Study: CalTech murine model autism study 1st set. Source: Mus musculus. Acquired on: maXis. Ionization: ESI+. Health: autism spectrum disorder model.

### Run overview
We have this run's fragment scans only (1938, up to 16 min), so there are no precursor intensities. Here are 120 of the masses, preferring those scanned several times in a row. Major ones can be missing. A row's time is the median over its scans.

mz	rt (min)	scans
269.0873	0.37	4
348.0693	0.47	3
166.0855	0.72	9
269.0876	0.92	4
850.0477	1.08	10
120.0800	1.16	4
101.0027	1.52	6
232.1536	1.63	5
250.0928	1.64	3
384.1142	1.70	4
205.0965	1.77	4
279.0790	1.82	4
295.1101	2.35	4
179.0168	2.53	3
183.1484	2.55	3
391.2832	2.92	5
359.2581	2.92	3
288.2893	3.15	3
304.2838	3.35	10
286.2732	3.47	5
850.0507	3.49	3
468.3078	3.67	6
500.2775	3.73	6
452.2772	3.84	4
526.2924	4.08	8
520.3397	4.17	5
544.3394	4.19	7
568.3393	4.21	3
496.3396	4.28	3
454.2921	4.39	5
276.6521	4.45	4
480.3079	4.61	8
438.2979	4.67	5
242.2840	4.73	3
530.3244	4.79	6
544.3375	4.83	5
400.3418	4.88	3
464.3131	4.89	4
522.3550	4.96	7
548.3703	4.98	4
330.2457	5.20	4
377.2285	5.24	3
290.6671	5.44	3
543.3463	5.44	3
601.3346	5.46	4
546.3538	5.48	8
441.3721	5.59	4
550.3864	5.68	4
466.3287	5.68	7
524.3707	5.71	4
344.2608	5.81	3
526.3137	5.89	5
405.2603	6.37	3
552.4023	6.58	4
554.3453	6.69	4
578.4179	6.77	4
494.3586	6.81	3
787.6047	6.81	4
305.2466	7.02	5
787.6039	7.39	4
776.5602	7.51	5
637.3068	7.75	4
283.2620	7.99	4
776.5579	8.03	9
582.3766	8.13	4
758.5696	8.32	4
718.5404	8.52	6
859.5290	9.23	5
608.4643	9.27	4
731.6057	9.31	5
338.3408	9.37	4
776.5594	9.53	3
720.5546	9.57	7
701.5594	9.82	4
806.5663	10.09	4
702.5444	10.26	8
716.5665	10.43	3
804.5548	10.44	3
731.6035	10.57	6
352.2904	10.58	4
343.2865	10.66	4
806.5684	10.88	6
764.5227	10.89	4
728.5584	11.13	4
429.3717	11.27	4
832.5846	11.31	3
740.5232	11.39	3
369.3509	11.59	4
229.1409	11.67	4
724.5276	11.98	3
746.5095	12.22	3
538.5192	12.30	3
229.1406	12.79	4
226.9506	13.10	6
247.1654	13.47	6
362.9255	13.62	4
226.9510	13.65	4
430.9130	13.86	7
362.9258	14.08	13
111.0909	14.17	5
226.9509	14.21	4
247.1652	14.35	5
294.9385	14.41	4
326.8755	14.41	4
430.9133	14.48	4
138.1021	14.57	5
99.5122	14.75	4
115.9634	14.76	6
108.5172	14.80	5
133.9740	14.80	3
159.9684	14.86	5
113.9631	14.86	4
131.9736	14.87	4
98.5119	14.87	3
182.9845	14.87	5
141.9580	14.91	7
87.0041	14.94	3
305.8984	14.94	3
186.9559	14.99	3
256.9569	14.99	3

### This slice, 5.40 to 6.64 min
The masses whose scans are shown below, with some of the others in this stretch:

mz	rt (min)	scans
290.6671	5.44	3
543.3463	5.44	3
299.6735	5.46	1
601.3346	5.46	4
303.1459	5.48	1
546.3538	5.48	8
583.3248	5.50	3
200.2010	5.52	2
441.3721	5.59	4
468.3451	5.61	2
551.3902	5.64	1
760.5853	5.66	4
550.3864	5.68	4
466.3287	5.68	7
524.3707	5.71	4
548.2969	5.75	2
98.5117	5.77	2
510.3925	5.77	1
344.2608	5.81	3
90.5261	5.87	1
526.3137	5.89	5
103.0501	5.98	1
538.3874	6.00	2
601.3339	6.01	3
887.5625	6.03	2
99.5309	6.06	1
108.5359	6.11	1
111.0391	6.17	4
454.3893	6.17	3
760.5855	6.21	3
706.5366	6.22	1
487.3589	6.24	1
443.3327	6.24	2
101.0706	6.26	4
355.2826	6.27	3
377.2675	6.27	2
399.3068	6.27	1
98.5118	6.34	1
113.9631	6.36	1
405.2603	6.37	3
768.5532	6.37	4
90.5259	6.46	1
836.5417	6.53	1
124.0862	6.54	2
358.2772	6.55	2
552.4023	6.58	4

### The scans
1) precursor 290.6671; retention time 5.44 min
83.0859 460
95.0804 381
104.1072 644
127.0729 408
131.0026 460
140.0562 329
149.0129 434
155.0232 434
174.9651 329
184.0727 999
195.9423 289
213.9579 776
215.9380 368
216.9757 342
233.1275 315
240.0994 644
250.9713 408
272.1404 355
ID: Low-mass fragments fit 83.0859 C6H11+.

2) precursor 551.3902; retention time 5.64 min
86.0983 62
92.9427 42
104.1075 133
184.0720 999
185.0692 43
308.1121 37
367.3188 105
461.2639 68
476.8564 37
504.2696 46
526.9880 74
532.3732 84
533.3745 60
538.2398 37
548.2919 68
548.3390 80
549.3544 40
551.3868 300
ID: Best ion formula, uncertain: C28H57NO7P+. The selected precursor is its M+1 isotope peak. (p = 0.59)

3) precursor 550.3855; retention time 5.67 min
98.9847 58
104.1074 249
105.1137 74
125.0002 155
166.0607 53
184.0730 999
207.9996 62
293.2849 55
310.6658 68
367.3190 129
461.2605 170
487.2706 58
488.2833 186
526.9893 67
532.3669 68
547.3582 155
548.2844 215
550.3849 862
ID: Lipid: LPC 20:1 (C28H56NO7P, [M+H]+).
Peak formulas, by exact mass: 550.3849 C28H57NO7P+ (precursor); 367.3190 C23H43O3+; 293.2849 C20H37O+; 207.9996 C5H7NO6P+; 184.0730 C5H15NO4P+; 125.0002 C2H6O4P+; 104.1074 C5H14NO+; 98.9847 H4O4P+

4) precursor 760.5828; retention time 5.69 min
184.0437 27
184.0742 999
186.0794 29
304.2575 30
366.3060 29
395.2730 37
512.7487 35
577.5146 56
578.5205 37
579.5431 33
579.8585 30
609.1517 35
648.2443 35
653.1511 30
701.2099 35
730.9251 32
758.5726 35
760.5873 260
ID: PC 34:1, C42H82NO8P, [M+H]+; phosphatidylcholine by its class-specific fragments.
Peak formulas, by exact mass: 760.5873 C42H83NO8P+ (precursor); 577.5146 C37H69O4+

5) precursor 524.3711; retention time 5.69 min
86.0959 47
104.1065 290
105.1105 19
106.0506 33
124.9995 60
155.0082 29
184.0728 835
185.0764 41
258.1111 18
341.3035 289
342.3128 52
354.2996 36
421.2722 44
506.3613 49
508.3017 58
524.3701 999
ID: Level 3: LPC 18:0 | C26H54NO7P | [M+H]+.
Peak formulas, by exact mass: 524.3701 C26H55NO7P+ (precursor); 506.3613 C26H53NO6P+ loss of H2O; 354.2996 C21H40NO3+; 342.3128 C24H40N+; 341.3035 C21H41O3+; 184.0728 C5H15NO4P+; 124.9995 C2H6O4P+; 104.1065 C5H14NO+; 86.0959 C5H12N+

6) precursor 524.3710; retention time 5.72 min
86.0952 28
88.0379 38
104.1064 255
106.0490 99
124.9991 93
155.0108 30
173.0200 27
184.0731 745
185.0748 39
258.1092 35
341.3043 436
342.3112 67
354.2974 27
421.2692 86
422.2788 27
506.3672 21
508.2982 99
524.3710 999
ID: LPC 18:0, C26H54NO7P, [M+H]+; lysophosphatidylcholine by its class-specific fragments.
Peak formulas, by exact mass: 524.3710 C26H55NO7P+ (precursor); 421.2692 C21H42O6P+; 341.3043 C21H41O3+; 258.1092 C8H21NO6P+; 184.0731 C5H15NO4P+; 124.9991 C2H6O4P+; 106.0490 C3H8NO3+; 104.1064 C5H14NO+; 88.0379 C3H6NO2+

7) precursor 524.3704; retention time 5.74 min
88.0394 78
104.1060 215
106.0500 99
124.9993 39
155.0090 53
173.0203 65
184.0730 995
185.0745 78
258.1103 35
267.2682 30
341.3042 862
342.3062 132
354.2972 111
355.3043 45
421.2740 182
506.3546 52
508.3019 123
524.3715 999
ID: Fragments are those of a lysophosphatidylcholine. Mass fits LPC 18:0, C26H54NO7P, as [M+H]+.
Peak formulas, by exact mass: 524.3715 C26H55NO7P+ (precursor); 354.2972 C21H40NO3+; 341.3042 C21H41O3+; 184.0730 C5H15NO4P+; 173.0203 C3H10O6P+; 155.0090 C3H8O5P+; 106.0500 C3H8NO3+; 104.1060 C5H14NO+; 88.0394 C3H6NO2+

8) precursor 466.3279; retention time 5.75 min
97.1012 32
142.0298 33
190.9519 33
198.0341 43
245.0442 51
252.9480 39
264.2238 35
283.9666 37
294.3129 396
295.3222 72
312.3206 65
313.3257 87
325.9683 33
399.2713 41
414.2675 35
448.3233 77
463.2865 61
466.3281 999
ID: The ion is C23H49NO6P+. (p = 0.97). Class: Glycerophospholipids.
Possible structures for C23H48NO6P [M+H]+ (probability): 10% CCCCCCCCC=CCCCCCCCCC(CN)OP(=O)(O)OCC(O)CO; 90% none of these
Peak formulas, by exact mass: 466.3281 C23H49NO6P+ (precursor); 294.3129 C20H40N+; 97.1012 C7H13+

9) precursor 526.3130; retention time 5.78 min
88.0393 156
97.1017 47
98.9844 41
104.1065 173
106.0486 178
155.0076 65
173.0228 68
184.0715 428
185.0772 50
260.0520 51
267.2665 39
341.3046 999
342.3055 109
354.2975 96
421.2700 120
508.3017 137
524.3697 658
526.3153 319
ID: [M+H]+ of LPS 18:0, C24H48NO9P. (p = 0.91).
Peak formulas, by exact mass: 526.3153 C24H49NO9P+ (precursor); 508.3017 C24H47NO8P+ loss of H2O; 421.2700 C21H42O6P+; 354.2975 C21H40NO3+; 341.3046 C21H41O3+; 260.0520 C6H15NO8P+; 184.0715 C5H15NO4P+; 106.0486 C3H8NO3+; 104.1065 C5H14NO+; 98.9844 H4O4P+; 97.1017 C7H13+; 88.0393 C3H6NO2+

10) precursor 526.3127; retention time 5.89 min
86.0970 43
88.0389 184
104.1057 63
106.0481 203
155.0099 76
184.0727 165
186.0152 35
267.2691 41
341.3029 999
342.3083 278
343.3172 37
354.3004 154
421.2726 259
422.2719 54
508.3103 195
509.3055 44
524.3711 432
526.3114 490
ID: [M+H]+ of LPS 18:0, C24H48NO9P. (p = 0.93).
Peak formulas, by exact mass: 526.3114 C24H49NO9P+ (precursor); 421.2726 C21H42O6P+; 354.3004 C21H40NO3+; 341.3029 C21H41O3+; 267.2691 C18H35O+; 184.0727 C5H15NO4P+; 155.0099 C3H8O5P+; 104.1057 C5H14NO+; 88.0389 C3H6NO2+; 86.0970 C5H12N+

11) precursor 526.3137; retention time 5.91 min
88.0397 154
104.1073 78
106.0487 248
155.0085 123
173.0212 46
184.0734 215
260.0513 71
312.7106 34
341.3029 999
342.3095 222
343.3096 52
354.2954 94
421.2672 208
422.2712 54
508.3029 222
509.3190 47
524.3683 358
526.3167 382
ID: [M+H]+ of LPS 18:0, C24H48NO9P. (p = 0.93).
Peak formulas, by exact mass: 526.3167 C24H49NO9P+ (precursor); 508.3029 C24H47NO8P+ loss of H2O; 421.2672 C21H42O6P+; 341.3029 C21H41O3+; 260.0513 C6H15NO8P+; 184.0734 C5H15NO4P+; 173.0212 C3H10O6P+; 106.0487 C3H8NO3+; 104.1073 C5H14NO+; 88.0397 C3H6NO2+

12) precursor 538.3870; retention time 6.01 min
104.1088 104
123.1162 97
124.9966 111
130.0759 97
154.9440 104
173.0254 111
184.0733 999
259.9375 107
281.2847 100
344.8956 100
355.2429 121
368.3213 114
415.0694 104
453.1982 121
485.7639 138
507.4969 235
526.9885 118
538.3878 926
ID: Likely formula C27H56NO7P ([M+H]+, ion C27H57NO7P+).

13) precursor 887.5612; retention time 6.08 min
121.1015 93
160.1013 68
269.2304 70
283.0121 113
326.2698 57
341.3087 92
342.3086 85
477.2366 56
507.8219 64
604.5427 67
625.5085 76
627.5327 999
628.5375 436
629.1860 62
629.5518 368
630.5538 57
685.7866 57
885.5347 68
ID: Likely the lipid PI 38:4 (C47H83O13P, [M+H]+). (p = 0.84).
Peak formulas, by exact mass: 629.5518 C41H73O4+; 627.5327 C41H71O4+; 477.2366 C26H38O6P+; 121.1015 C9H13+

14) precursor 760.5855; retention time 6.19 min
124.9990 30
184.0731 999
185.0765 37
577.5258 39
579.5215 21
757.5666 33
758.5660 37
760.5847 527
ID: [M+H]+ of PC 34:1, C42H82NO8P (rule-based lipid annotation).
Peak formulas, by exact mass: 760.5847 C42H83NO8P+ (precursor); 184.0731 C5H15NO4P+

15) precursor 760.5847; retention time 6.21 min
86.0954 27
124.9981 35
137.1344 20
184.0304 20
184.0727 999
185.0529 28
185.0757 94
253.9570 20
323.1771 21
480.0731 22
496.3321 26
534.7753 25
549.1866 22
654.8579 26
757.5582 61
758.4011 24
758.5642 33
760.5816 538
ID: phosphatidylcholine; PC 34:1; C42H82NO8P; [M+H]+.
Peak formulas, by exact mass: 760.5816 C42H83NO8P+ (precursor); 184.0727 C5H15NO4P+

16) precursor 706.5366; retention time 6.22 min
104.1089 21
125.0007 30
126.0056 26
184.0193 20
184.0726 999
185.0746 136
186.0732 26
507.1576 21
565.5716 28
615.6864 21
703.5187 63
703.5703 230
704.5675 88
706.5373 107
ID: PC 30:0, C38H76NO8P, [M+H]+; phosphatidylcholine by its class-specific fragments.
Peak formulas, by exact mass: 706.5373 C38H77NO8P+ (precursor); 184.0726 C5H15NO4P+

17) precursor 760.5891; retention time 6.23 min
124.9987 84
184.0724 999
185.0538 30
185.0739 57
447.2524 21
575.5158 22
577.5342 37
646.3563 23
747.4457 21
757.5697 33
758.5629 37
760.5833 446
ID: Likely formula C42H82NO8P ([M+H]+, ion C42H83NO8P+). (p = 0.92). Class: Glycerophospholipids.
Peak formulas, by exact mass: 760.5833 C42H83NO8P+ (precursor); 184.0724 C5H15NO4P+; 124.9987 C2H6O4P+

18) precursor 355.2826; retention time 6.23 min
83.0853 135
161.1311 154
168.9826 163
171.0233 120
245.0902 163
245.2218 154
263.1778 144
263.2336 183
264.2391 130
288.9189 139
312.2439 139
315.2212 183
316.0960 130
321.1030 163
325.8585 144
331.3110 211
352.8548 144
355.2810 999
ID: Best ion formula, uncertain: C21H39O4+. Some main peaks are unassigned, so the spectrum may be mixed.

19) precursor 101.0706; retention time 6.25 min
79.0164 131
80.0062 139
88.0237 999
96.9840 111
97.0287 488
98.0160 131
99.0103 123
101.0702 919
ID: Likely formula C4H8N2O ([M+H]+, ion C4H9N2O+). Some main peaks are unassigned, so the spectrum may be mixed.

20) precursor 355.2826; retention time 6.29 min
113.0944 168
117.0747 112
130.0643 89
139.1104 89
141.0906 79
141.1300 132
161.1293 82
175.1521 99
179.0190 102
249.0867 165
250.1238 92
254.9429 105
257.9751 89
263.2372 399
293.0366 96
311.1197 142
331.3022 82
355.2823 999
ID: A weak lead: MG 18:2, C21H38O4, [M+H]+.

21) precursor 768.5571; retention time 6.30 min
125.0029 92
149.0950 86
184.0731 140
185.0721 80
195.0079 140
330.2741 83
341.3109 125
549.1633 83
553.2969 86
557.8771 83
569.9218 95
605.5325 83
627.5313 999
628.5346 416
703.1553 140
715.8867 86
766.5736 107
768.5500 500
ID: Best ion formula, uncertain: C43H79NO8P+. (p = 0.59). Class: Glycerophospholipids.
Peak formulas, by exact mass: 768.5500 C43H79NO8P+ (precursor); 627.5313 C41H71O4+; 184.0731 C5H15NO4P+; 149.0950 C10H13O+

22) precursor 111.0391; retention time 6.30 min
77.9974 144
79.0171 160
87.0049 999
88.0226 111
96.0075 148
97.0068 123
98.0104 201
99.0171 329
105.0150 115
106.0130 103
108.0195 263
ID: Unassigned.

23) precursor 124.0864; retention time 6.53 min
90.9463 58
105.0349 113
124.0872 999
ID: The ion is C6H10N3+. This scan alone may not settle the call.

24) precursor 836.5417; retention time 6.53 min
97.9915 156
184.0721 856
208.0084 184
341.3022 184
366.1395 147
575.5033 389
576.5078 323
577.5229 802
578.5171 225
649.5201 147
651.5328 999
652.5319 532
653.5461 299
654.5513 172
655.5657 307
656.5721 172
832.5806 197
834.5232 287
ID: PS 40:6, C46H78NO10P, [M+H]+; phosphatidylserine by its class-specific fragments.
Peak formulas, by exact mass: 656.5721 C43H76O4+•; 655.5657 C43H75O4+; 653.5461 C43H73O4+; 577.5229 C40H67NO+•; 575.5033 C37H67O4+; 341.3022 C21H41O3+

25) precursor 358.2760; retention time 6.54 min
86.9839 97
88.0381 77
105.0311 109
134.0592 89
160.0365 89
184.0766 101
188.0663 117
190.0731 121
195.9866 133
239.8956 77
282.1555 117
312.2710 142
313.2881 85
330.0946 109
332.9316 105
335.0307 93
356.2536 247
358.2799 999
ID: Losses from the precursor: CH2O2 to 312.2710. Low-mass fragments fit 88.0381 C3H6NO2+.

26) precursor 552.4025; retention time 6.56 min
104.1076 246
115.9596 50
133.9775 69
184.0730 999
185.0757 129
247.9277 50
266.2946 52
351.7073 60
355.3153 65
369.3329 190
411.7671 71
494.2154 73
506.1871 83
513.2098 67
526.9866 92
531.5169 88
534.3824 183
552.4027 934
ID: [M+H]+ of LPC 20:0, C28H58NO7P (rule-based lipid annotation).
Peak formulas, by exact mass: 552.4027 C28H59NO7P+ (precursor); 369.3329 C23H45O3+; 184.0730 C5H15NO4P+; 104.1076 C5H14NO+

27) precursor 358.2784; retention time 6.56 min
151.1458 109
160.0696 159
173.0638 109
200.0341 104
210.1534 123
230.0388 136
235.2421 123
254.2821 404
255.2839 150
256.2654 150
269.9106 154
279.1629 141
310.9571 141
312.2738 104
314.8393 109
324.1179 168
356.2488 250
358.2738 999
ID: Losses from the precursor: CH2O2 to 312.2738.

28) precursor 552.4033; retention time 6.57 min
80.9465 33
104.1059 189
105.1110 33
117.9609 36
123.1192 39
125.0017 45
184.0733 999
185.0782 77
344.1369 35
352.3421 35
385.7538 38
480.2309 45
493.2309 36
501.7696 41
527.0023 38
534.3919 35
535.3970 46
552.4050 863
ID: LPC 20:0, C28H58NO7P, [M+H]+; lysophosphatidylcholine by its class-specific fragments.
Peak formulas, by exact mass: 552.4050 C28H59NO7P+ (precursor); 184.0733 C5H15NO4P+; 104.1059 C5H14NO+

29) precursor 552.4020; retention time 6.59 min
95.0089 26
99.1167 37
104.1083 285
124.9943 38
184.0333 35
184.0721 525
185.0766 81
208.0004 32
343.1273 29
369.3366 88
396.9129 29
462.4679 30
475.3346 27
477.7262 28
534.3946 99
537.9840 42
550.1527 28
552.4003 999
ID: A weak lead: LPC 20:0, C28H58NO7P, [M+H]+. (p = 0.58).
Peak formulas, by exact mass: 552.4003 C28H59NO7P+ (precursor); 369.3366 C23H45O3+; 184.0721 C5H15NO4P+; 99.1167 C7H15+

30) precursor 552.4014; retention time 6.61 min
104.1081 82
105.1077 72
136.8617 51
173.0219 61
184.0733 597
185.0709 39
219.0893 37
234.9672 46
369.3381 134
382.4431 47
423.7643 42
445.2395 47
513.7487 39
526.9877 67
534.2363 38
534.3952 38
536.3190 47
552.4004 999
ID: lysophosphatidylcholine; LPC 20:0; C28H58NO7P; [M+H]+. Branching and the place of the chain on the backbone are not determined.
Peak formulas, by exact mass: 552.4004 C28H59NO7P+ (precursor); 369.3381 C26H43N+•; 184.0733 C5H15NO4P+

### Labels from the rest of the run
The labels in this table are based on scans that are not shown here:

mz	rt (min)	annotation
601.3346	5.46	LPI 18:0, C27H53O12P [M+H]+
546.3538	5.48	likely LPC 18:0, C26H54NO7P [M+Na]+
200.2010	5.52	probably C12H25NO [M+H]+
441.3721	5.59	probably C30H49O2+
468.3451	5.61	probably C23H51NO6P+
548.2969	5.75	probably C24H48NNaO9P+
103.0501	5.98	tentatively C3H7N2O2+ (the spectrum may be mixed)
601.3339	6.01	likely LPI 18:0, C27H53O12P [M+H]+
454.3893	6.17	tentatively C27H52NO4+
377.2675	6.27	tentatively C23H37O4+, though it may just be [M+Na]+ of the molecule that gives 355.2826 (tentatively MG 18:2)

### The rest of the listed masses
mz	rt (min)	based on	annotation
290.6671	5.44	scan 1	unlabelled
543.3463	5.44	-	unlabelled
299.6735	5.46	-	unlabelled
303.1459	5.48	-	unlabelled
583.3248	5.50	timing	probably [M+H-H2O]+ of the molecule that gives 601.3346 (LPI 18:0)
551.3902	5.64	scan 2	perhaps an isotope peak of C28H57NO7P+
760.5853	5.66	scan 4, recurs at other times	PC 34:1, C42H82NO8P [M+H]+ (perhaps background, or a peak's tail)
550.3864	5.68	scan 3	LPC 20:1, C28H56NO7P [M+H]+
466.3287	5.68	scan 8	C23H49NO6P+
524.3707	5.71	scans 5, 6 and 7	LPC 18:0, C26H54NO7P [M+H]+
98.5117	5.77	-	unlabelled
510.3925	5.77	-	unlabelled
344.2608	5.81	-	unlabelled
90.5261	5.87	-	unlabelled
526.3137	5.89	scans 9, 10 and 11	LPS 18:0, C24H48NO9P [M+H]+
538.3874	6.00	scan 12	probably C27H56NO7P [M+H]+
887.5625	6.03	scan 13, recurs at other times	likely PI 38:4, C47H83O13P [M+H]+ (perhaps background, or a peak's tail)
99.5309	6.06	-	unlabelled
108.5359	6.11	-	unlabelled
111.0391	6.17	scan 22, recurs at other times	unlabelled (perhaps background, or a peak's tail)
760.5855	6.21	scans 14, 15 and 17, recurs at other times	PC 34:1, C42H82NO8P [M+H]+ (perhaps background, or a peak's tail)
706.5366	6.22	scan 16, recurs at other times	PC 30:0, C38H76NO8P [M+H]+ (perhaps background, or a peak's tail)
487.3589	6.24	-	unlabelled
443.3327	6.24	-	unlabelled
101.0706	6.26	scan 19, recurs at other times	probably C4H8N2O [M+H]+ (the spectrum may be mixed) (perhaps background, or a peak's tail)
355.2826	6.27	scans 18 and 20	tentatively MG 18:2, C21H38O4 [M+H]+
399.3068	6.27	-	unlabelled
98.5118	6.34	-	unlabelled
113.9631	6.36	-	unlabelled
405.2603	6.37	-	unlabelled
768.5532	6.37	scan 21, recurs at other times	tentatively C43H79NO8P+ (perhaps background, or a peak's tail)
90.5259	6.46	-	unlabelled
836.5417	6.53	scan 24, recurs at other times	PS 40:6, C46H78NO10P [M+H]+ (perhaps background, or a peak's tail)
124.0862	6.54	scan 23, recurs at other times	probably C6H10N3+ (perhaps background, or a peak's tail)
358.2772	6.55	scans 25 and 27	unlabelled
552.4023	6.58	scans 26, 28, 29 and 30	LPC 20:0, C28H58NO7P [M+H]+

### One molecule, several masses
- At 5.46 min, 2 masses probably come from one molecule, LPI 18:0 (C27H53O12P): 601.3346 [M+H]+ and 583.3248 [M+H-H2O]+.